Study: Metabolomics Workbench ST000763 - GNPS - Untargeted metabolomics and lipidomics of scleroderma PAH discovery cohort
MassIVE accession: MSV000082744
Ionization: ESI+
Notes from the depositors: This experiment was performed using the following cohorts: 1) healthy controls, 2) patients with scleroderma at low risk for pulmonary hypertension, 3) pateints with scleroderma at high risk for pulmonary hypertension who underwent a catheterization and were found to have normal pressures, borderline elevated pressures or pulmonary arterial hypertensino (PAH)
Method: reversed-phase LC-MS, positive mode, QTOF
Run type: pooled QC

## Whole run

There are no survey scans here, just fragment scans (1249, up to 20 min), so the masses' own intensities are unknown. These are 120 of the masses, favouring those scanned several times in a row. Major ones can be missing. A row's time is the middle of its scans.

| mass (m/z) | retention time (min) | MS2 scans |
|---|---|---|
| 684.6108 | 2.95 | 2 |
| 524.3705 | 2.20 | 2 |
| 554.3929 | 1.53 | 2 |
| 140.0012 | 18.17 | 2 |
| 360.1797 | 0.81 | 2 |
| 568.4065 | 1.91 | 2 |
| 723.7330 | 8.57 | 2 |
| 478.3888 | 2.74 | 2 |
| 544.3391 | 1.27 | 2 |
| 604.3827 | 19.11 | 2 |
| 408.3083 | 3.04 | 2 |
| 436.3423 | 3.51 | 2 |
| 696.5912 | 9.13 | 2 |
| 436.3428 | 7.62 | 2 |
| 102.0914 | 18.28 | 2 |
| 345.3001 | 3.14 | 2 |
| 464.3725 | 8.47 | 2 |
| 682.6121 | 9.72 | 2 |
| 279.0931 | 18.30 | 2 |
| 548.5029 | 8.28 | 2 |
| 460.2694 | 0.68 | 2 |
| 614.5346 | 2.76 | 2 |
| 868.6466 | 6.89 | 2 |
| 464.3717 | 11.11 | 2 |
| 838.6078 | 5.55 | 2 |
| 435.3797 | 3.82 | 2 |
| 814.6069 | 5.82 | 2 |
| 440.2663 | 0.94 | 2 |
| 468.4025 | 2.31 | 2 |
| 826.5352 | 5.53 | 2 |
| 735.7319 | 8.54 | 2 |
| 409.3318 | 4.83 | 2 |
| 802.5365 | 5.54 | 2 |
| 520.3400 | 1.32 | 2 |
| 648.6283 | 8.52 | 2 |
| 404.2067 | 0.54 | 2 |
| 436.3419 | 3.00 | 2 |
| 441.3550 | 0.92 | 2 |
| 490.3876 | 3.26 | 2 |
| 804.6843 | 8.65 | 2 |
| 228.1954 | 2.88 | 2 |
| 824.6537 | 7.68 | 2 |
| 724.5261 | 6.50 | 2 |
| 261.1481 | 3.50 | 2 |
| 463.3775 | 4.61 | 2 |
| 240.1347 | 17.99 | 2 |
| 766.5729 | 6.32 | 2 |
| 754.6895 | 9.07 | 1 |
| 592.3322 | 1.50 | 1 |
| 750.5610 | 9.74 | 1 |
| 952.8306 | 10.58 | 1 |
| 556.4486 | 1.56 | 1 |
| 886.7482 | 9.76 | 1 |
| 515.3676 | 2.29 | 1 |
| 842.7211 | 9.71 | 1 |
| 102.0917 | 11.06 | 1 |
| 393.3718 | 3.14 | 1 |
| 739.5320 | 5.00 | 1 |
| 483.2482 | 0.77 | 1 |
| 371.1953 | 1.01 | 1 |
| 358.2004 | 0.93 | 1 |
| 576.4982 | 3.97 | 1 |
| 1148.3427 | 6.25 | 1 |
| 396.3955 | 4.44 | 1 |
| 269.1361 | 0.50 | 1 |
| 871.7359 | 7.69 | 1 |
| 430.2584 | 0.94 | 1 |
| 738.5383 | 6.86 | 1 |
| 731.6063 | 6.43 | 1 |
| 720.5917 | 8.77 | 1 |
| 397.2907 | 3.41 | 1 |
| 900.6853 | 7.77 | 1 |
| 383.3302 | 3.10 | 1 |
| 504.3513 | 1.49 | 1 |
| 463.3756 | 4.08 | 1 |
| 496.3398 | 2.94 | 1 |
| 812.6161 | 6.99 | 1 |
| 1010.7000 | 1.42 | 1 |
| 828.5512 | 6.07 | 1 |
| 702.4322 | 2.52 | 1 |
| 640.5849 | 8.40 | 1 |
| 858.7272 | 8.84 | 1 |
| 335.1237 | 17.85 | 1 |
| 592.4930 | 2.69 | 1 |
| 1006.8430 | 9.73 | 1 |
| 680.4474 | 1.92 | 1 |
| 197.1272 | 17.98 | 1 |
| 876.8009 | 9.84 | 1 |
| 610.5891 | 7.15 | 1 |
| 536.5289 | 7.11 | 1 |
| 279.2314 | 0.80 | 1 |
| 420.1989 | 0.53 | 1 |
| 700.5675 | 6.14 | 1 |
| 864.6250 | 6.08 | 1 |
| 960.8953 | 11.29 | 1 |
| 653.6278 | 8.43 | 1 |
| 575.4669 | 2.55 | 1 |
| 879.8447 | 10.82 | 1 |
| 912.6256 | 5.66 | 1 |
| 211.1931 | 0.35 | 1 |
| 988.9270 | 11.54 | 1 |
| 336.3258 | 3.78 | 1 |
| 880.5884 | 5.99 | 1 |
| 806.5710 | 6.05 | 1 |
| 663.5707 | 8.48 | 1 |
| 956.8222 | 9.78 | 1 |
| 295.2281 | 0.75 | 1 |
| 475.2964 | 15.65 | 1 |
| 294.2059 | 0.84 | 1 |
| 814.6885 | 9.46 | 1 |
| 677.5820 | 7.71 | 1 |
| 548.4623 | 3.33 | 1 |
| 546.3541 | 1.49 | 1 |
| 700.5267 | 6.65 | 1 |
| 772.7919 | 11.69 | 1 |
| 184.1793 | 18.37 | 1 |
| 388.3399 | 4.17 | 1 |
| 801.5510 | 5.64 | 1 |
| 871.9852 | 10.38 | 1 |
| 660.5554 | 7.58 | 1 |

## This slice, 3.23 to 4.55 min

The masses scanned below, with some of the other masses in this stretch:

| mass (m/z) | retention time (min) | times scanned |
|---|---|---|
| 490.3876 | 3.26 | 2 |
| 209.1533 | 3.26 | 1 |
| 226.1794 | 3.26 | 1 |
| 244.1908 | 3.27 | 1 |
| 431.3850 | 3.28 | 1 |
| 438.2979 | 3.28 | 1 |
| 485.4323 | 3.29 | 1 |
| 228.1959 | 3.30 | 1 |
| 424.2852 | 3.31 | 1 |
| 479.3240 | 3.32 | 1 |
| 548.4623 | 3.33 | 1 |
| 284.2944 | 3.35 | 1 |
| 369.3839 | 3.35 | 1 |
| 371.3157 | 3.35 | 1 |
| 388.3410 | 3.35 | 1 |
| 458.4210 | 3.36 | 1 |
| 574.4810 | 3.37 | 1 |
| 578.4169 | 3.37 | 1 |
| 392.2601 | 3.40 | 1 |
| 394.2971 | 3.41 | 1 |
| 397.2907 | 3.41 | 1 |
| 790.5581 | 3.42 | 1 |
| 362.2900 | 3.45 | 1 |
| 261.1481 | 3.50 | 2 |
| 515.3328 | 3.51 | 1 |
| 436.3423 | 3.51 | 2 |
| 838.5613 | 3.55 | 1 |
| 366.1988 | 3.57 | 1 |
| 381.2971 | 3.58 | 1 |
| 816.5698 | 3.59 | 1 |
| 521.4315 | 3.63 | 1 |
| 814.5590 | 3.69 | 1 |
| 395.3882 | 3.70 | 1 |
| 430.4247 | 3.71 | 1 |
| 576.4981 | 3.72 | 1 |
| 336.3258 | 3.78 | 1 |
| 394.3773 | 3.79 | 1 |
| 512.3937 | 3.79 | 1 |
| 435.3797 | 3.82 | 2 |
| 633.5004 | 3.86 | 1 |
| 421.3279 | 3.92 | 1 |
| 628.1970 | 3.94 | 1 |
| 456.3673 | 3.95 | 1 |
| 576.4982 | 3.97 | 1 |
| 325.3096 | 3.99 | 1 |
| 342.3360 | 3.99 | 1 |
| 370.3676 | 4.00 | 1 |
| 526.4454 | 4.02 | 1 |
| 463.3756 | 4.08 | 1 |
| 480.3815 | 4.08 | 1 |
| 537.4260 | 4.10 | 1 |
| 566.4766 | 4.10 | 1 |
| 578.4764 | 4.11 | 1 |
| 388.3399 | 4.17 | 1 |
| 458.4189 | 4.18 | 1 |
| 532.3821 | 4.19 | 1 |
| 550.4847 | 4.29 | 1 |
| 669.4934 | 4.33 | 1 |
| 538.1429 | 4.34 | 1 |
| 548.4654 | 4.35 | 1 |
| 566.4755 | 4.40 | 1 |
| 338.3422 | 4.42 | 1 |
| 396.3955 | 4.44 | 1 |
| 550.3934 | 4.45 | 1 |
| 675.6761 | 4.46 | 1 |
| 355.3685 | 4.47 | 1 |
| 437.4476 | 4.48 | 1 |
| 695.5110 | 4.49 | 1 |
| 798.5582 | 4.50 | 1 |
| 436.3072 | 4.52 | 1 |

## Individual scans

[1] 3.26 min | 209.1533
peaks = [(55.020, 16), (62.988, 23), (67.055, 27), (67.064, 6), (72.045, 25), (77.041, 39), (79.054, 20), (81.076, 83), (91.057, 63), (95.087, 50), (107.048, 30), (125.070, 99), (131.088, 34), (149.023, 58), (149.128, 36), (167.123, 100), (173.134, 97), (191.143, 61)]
Losses from the precursor: H2O to 191.143. Fragments with one fitting formula: 95.087 C7H11+, 79.054 C6H7+, 67.055 C5H7+.

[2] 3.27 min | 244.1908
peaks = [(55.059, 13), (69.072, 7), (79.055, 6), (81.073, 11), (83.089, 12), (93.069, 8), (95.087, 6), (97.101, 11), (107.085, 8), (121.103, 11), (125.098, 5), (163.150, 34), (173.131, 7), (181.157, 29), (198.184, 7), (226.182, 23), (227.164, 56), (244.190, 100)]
The ion is C13H26NO3+. A better scan would help confirm this.

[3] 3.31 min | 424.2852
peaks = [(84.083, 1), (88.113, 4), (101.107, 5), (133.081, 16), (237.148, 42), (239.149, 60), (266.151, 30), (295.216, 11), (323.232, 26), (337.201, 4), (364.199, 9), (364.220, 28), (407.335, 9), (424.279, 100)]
Fragments with one fitting formula: 101.107 C5H13N2+, 88.113 C5H14N+.

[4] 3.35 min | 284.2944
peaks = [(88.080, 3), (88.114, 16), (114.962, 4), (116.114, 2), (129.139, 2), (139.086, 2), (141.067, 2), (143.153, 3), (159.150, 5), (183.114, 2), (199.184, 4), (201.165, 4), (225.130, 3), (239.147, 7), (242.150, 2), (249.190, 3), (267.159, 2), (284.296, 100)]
Ion formula probably C18H38NO+.

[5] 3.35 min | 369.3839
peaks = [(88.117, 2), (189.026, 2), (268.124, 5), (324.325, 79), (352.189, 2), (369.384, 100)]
Ranked ion formulas (unconfirmed): C23H49N2O+ 0.50. If right, neutral C23H48N2O, [M+H]+.

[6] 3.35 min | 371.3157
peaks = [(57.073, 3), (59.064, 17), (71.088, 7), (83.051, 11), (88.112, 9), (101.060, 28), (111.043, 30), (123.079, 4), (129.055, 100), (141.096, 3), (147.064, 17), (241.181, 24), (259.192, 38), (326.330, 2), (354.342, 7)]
[M+H]+, C22H42O4, CCCCC(CC)COC(=O)CCCCC(=O)OCC(CC)CCCC, Di(2-ethylhexyl) adipate [level 2]. Belongs to Fatty Acyls.
Assigned peaks:
101.060 C5H9O2+
111.043 C6H7O2+
129.055 C6H9O3+
241.181 C14H25O3+ from *C(=O)CCCCC(=O)OCC(CC)CCCC
259.192 C14H27O4+ from *OC(=O)CCCCC(=O)OCC(CC)CCCC

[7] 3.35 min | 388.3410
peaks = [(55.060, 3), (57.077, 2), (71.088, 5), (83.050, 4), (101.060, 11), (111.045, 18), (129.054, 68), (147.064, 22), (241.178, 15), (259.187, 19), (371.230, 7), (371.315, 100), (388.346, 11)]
Appears at about the same time as scan 6, and together they fit one molecule, C22H42O4, as [M+H]+ there and [M+NH4]+ here. The ion is then C22H46NO4+.
Assigned peaks:
101.060 C5H9O2+
111.045 C6H7O2+
147.064 C6H11O4+
371.315 C22H43O4+ (NH3 lost)
388.346 C22H46NO4+ (precursor)

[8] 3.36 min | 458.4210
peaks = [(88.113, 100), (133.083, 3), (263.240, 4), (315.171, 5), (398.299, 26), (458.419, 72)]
Ranked ion formulas (unconfirmed): C27H56NO4+ 0.50. Fragments with one fitting formula: 88.113 C5H14N+.

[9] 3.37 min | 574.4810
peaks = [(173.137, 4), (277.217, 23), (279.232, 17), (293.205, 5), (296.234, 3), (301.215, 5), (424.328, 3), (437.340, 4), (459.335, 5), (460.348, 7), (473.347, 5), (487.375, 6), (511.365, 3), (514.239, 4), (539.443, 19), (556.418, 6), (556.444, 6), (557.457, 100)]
The ion is C36H64NO4+. A better scan would help confirm this. Confidence 0.97.
Possible structures for C36H60O4 [M+NH4]+ (probability):
0.06 CCC=CCC=CCC=CCCCCCCCC(=O)OOC(=O)CCCCCCCC=CCC=CCCCCC
0.04 CCC=CCC=CCC=CCCCCCCCC(=O)OC(CCCCCCC=CCC=CCCCCC)C(=O)O
0.03 C=CCCCCC1C=CC(CCCCCCCC(=O)O)C(C=CCCCCCCCC(=O)O)C1CCCCC=C
0.87 something else
Assigned peaks:
277.217 C18H29O2+
279.232 C18H31O2+
539.443 C36H59O3+ (H2O + NH3 lost)
557.457 C36H61O4+ (NH3 lost)

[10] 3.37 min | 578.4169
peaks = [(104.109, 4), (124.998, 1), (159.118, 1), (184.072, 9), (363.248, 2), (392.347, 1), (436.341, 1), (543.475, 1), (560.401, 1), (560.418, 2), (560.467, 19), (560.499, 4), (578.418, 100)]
Ion formula probably C30H61NO7P+. A better scan would help confirm this.

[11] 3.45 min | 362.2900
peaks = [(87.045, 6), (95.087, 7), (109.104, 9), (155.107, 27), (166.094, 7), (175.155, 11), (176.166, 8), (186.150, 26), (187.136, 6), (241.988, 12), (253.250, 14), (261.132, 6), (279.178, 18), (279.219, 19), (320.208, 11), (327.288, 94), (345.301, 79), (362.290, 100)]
Fragments with one fitting formula: 155.107 C9H15O2+, 95.087 C7H11+, 87.045 C4H7O2+.

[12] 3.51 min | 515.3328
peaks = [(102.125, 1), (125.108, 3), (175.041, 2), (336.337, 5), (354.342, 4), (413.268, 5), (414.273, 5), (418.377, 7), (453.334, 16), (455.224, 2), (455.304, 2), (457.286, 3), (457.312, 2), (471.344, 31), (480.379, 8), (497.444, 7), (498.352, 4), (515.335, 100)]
Losses from the precursor: CO2 to 471.344. Fragments with one fitting formula: 125.108 C7H13N2+.

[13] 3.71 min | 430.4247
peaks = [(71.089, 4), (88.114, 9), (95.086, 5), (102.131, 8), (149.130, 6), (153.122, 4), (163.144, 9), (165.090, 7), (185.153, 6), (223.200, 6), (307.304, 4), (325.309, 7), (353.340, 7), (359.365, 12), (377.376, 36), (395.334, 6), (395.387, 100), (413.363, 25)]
Ion formula probably C26H56NO3+. A better scan would help confirm this. Confidence 0.77.
Assigned peaks:
95.086 C7H11+
185.153 C11H21O2+
395.387 C26H51O2+ (H2O + NH3 lost)

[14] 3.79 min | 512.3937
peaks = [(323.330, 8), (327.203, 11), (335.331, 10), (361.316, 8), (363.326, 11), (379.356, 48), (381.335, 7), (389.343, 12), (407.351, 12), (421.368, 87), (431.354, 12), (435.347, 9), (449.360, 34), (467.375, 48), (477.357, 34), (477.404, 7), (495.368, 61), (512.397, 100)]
Ion C29H54NO6+, likely [M+NH4]+ of C29H50O6; structure open. Confidence 0.88.
Assigned peaks:
323.330 C22H43O+
327.203 C17H29NO5+•
335.331 C23H43O+
363.326 C24H43O2+
379.356 C25H47O2+
381.335 C24H45O3+
389.343 C26H45O2+
407.351 C26H47O3+
421.368 C27H49O3+ (C2H5NO3 lost)
431.354 C28H47O3+
435.347 C27H47O4+ (C2H7NO2 lost)
467.375 C28H51O5+ (CH3NO lost)
477.357 C29H49O5+ (H2O + NH3 lost)
495.368 C29H51O6+ (NH3 lost)
512.397 C29H54NO6+ (precursor)

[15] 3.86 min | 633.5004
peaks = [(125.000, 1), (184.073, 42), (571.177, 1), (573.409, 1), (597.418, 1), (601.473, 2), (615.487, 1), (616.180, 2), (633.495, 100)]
A weak lead: SM 29:1;O2, C34H69N2O6P, [M+H]+. Confidence 0.68.
Assigned peaks:
184.073 C5H15NO4P+
601.473 C33H66N2O5P+ (CH4O lost)
633.495 C34H70N2O6P+ (precursor)

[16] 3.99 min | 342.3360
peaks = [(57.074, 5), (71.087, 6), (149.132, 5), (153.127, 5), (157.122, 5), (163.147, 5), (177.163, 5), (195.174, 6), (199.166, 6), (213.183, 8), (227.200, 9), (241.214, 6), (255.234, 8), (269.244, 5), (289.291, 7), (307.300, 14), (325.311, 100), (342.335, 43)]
The ion is C21H44NO2+. Confidence 0.97.
Assigned peaks:
153.127 C10H17O+
157.122 C9H17O2+
177.163 C13H21+
227.200 C14H27O2+
255.234 C16H31O2+ (C5H13N lost)
289.291 C21H37+ (2 H2O + NH3 lost)
307.300 C21H39O+ (H2O + NH3 lost)
325.311 C21H41O2+ (NH3 lost)
342.335 C21H44NO2+ (precursor)

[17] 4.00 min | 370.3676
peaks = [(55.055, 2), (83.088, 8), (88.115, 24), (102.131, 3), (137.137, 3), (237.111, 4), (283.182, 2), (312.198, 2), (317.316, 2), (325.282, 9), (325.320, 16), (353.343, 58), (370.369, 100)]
Ion formula probably C23H48NO2+. A better scan would help confirm this. Confidence 0.85.
Assigned peaks:
353.343 C23H45O2+ (NH3 lost)
370.369 C23H48NO2+ (precursor)

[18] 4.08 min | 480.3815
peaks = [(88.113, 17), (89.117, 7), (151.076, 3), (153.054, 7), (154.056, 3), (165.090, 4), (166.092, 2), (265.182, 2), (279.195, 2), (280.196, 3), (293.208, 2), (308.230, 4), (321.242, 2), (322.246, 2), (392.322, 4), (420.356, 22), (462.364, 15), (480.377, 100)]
Fragments with one fitting formula: 88.113 C5H14N+.

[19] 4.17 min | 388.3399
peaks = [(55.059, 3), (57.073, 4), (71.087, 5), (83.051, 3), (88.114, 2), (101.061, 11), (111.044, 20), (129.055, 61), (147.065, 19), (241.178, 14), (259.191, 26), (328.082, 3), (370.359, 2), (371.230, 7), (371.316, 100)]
Likely Di(2-ethylhexyl) adipate, CCCCC(CC)COC(=O)CCCCC(=O)OCC(CC)CCCC (C22H42O4, [M+NH4]+). Confidence 0.85. Class: Fatty Acyls.
Possible structures for C22H42O4 [M+NH4]+ (probability):
0.85 Di(2-ethylhexyl) adipate, CCCCC(CC)COC(=O)CCCCC(=O)OCC(CC)CCCC
0.07 Dioctyl adipate, CCCCCCCCOC(=O)CCCCC(=O)OCCCCCCCC
0.08 something else
Assigned peaks:
101.061 C5H9O2+
111.044 C6H7O2+
129.055 C6H9O3+
147.065 C6H11O4+
259.191 C14H27O4+ from *OC(=O)CCCCC(=O)OCC(CC)CCCC
371.316 C22H43O4+ (NH3 lost)

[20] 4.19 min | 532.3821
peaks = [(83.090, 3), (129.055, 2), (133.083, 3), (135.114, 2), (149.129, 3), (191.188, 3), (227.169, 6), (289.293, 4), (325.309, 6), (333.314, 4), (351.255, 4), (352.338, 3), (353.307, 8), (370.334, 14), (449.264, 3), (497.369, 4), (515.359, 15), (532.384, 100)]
Losses from the precursor: NH3 to 515.359. Fragments with one fitting formula: 149.129 C6H17N2O2+.

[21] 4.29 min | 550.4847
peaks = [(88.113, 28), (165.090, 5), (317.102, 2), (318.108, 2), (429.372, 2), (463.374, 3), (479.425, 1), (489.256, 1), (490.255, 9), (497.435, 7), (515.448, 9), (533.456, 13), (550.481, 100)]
Ranked ion formulas (unconfirmed): C34H64NO4+ 0.63. Under C34H64NO4+: peaks explained: 533.456 C34H61O4+, 515.448 C34H59O3+, 497.435 C34H57O2+. Losses from the precursor: H2O + NH3 to 515.448.

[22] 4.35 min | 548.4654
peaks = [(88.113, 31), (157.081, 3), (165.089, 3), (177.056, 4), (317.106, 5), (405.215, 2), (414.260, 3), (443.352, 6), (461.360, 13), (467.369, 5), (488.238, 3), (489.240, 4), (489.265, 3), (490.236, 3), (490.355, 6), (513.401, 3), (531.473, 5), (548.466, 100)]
Ion formula probably C34H62NO4+. A better scan would help confirm this.

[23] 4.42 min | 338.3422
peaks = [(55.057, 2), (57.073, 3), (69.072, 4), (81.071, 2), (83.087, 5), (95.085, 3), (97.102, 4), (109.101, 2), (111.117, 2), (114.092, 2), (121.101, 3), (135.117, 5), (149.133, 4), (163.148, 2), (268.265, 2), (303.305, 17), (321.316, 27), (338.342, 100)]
The ion is C22H44NO+. Confidence 1.00. Class: Fatty Acyls.
Assigned peaks:
83.087 C6H11+
95.085 C7H11+
97.102 C7H13+
109.101 C8H13+
111.117 C8H15+
114.092 C6H12NO+
121.101 C9H13+
135.117 C10H15+
149.133 C11H17+
163.148 C12H19+
268.265 C17H34NO+ (C5H10 lost)
303.305 C22H39+ (H2O + NH3 lost)
321.316 C22H41O+ (NH3 lost)
338.342 C22H44NO+ (precursor)

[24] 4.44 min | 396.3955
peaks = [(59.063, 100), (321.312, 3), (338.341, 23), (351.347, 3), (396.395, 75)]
Ion formula probably C24H50N3O+. Another ion of the same compound would help confirm this. Some main peaks are unassigned, so the spectrum may be mixed.

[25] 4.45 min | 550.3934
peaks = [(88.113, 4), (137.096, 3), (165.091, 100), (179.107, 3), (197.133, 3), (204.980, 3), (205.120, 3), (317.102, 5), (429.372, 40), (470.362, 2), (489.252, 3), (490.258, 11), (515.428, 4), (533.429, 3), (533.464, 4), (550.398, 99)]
Ranked ion formulas (unconfirmed): C32H56NO4S+ 0.10.

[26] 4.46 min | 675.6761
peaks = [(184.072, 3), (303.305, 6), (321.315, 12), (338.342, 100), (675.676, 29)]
The ion is C44H87N2O2+. Confidence 0.98. Class: Fatty Acyls.
Assigned peaks:
303.305 C22H39+
321.315 C22H41O+
338.342 C22H44NO+
675.676 C44H87N2O2+ (precursor)

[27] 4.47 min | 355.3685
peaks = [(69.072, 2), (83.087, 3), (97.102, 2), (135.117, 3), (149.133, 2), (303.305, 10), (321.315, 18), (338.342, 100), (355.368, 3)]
Ion formula probably C22H47N2O+. Confidence 0.81.
Assigned peaks:
338.342 C22H44NO+ (NH3 lost)
355.368 C22H47N2O+ (precursor)

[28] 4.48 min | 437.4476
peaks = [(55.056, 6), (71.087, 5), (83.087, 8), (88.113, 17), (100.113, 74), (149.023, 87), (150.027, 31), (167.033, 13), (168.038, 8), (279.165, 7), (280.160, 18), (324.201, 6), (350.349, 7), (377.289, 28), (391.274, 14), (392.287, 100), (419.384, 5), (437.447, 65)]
Ion formula probably C28H57N2O+. A better scan would help confirm this.

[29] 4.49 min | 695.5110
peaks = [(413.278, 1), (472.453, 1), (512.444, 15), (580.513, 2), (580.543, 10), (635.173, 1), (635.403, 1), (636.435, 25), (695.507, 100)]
[M+Na]+ of SM 32:2;O2, C37H73N2O6P. Confidence 0.96.
Assigned peaks:
636.435 C34H64NNaO6P+ (C3H9N lost)
695.507 C37H73N2NaO6P+ (precursor)

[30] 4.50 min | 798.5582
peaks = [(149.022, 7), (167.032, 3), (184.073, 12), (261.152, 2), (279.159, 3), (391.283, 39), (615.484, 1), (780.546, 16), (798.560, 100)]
Ion C44H81NO9P+, likely [M+H]+ of C44H80NO9P; structure open. Confidence 0.88. Class: Glycerophospholipids.
Assigned peaks:
184.073 C5H15NO4P+
279.159 C16H23O4+
391.283 C24H39O4+
798.560 C44H81NO9P+ (precursor)

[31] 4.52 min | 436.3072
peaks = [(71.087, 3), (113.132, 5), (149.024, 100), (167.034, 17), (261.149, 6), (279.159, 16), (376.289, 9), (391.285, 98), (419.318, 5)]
Ranked ion formulas (unconfirmed): C25H42NO5+ 0.44.

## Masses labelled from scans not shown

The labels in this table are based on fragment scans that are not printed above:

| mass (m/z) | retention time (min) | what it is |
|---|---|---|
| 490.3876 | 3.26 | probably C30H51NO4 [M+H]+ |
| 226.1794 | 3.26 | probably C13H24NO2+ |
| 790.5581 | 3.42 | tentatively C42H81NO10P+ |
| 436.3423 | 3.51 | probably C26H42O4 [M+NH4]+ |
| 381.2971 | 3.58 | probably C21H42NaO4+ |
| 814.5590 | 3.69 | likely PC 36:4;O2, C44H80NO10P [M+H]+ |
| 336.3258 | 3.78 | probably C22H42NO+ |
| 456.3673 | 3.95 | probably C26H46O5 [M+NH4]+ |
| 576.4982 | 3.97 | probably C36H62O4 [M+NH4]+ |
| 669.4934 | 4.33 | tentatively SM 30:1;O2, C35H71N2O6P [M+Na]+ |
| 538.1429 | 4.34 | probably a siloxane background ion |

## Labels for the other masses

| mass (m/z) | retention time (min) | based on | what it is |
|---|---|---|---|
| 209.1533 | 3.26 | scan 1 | unknown |
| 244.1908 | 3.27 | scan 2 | probably C13H26NO3+ |
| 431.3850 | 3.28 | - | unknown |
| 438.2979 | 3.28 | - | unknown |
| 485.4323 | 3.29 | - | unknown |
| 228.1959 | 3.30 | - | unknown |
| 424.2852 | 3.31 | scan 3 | unknown |
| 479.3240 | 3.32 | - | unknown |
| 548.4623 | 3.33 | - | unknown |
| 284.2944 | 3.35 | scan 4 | tentatively C18H38NO+ |
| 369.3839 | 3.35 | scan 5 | unknown |
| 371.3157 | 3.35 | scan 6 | putatively Di(2-ethylhexyl) adipate, C22H42O4 [M+H]+, usually a lab contaminant |
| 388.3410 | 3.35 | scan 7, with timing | probably [M+NH4]+ of the molecule that gives 371.3157 (putatively Di(2-ethylhexyl) adipate), usually a lab contaminant |
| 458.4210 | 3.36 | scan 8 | unknown |
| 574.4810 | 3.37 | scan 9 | probably C36H64NO4+ |
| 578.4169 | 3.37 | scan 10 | tentatively C30H61NO7P+ |
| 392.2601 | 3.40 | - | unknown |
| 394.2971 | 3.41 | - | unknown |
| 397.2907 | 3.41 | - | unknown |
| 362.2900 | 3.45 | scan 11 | unknown |
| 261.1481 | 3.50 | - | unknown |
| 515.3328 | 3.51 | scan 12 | unknown |
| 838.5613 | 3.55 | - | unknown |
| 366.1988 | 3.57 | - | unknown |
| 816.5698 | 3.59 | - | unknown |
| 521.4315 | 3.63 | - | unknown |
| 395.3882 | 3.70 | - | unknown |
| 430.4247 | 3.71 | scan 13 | tentatively C26H56NO3+ |
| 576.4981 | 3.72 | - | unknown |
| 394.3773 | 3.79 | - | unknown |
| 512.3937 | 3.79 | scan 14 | probably C29H50O6 [M+NH4]+ |
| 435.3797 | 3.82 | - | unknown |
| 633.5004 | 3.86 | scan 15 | tentatively SM 29:1;O2, C34H69N2O6P [M+H]+ |
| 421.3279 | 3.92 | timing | probably [M+H-H2O]+ of the molecule that gives 456.3673 (C26H46O5) |
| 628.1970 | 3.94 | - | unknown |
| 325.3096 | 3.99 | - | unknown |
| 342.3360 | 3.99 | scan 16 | C21H44NO2+ |
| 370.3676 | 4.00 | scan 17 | tentatively C23H48NO2+ |
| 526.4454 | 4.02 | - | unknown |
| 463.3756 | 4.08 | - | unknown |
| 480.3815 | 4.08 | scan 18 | unknown |
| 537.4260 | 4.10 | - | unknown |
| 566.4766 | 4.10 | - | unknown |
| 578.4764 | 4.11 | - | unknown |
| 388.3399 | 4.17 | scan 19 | likely Di(2-ethylhexyl) adipate, C22H42O4 [M+NH4]+, usually a lab contaminant |
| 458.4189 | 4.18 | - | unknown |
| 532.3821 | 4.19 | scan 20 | unknown |
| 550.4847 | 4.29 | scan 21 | unknown |
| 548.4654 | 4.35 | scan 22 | tentatively C34H62NO4+ |
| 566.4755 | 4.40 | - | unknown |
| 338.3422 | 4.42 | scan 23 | C22H44NO+ |
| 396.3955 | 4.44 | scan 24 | tentatively C24H50N3O+ (the spectrum may be mixed) |
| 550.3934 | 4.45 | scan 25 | unknown |
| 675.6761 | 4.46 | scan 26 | C44H87N2O2+ |
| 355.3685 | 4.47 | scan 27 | tentatively C22H47N2O+ |
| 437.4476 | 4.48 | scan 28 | tentatively C28H57N2O+ |
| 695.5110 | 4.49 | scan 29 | SM 32:2;O2, C37H73N2O6P [M+Na]+ |
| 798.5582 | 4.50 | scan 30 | probably C44H80NO9P [M+H]+ |
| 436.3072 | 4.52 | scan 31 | unknown |

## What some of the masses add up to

- At 3.35 min, 2 masses probably come from one molecule, putatively Di(2-ethylhexyl) adipate (C22H42O4), usually a lab contaminant: 371.3157 [M+H]+ and 388.3410 [M+NH4]+.
- At 3.95 min, 2 masses probably come from one molecule, C26H46O5: 456.3673 [M+NH4]+ and 421.3279 [M+H-H2O]+.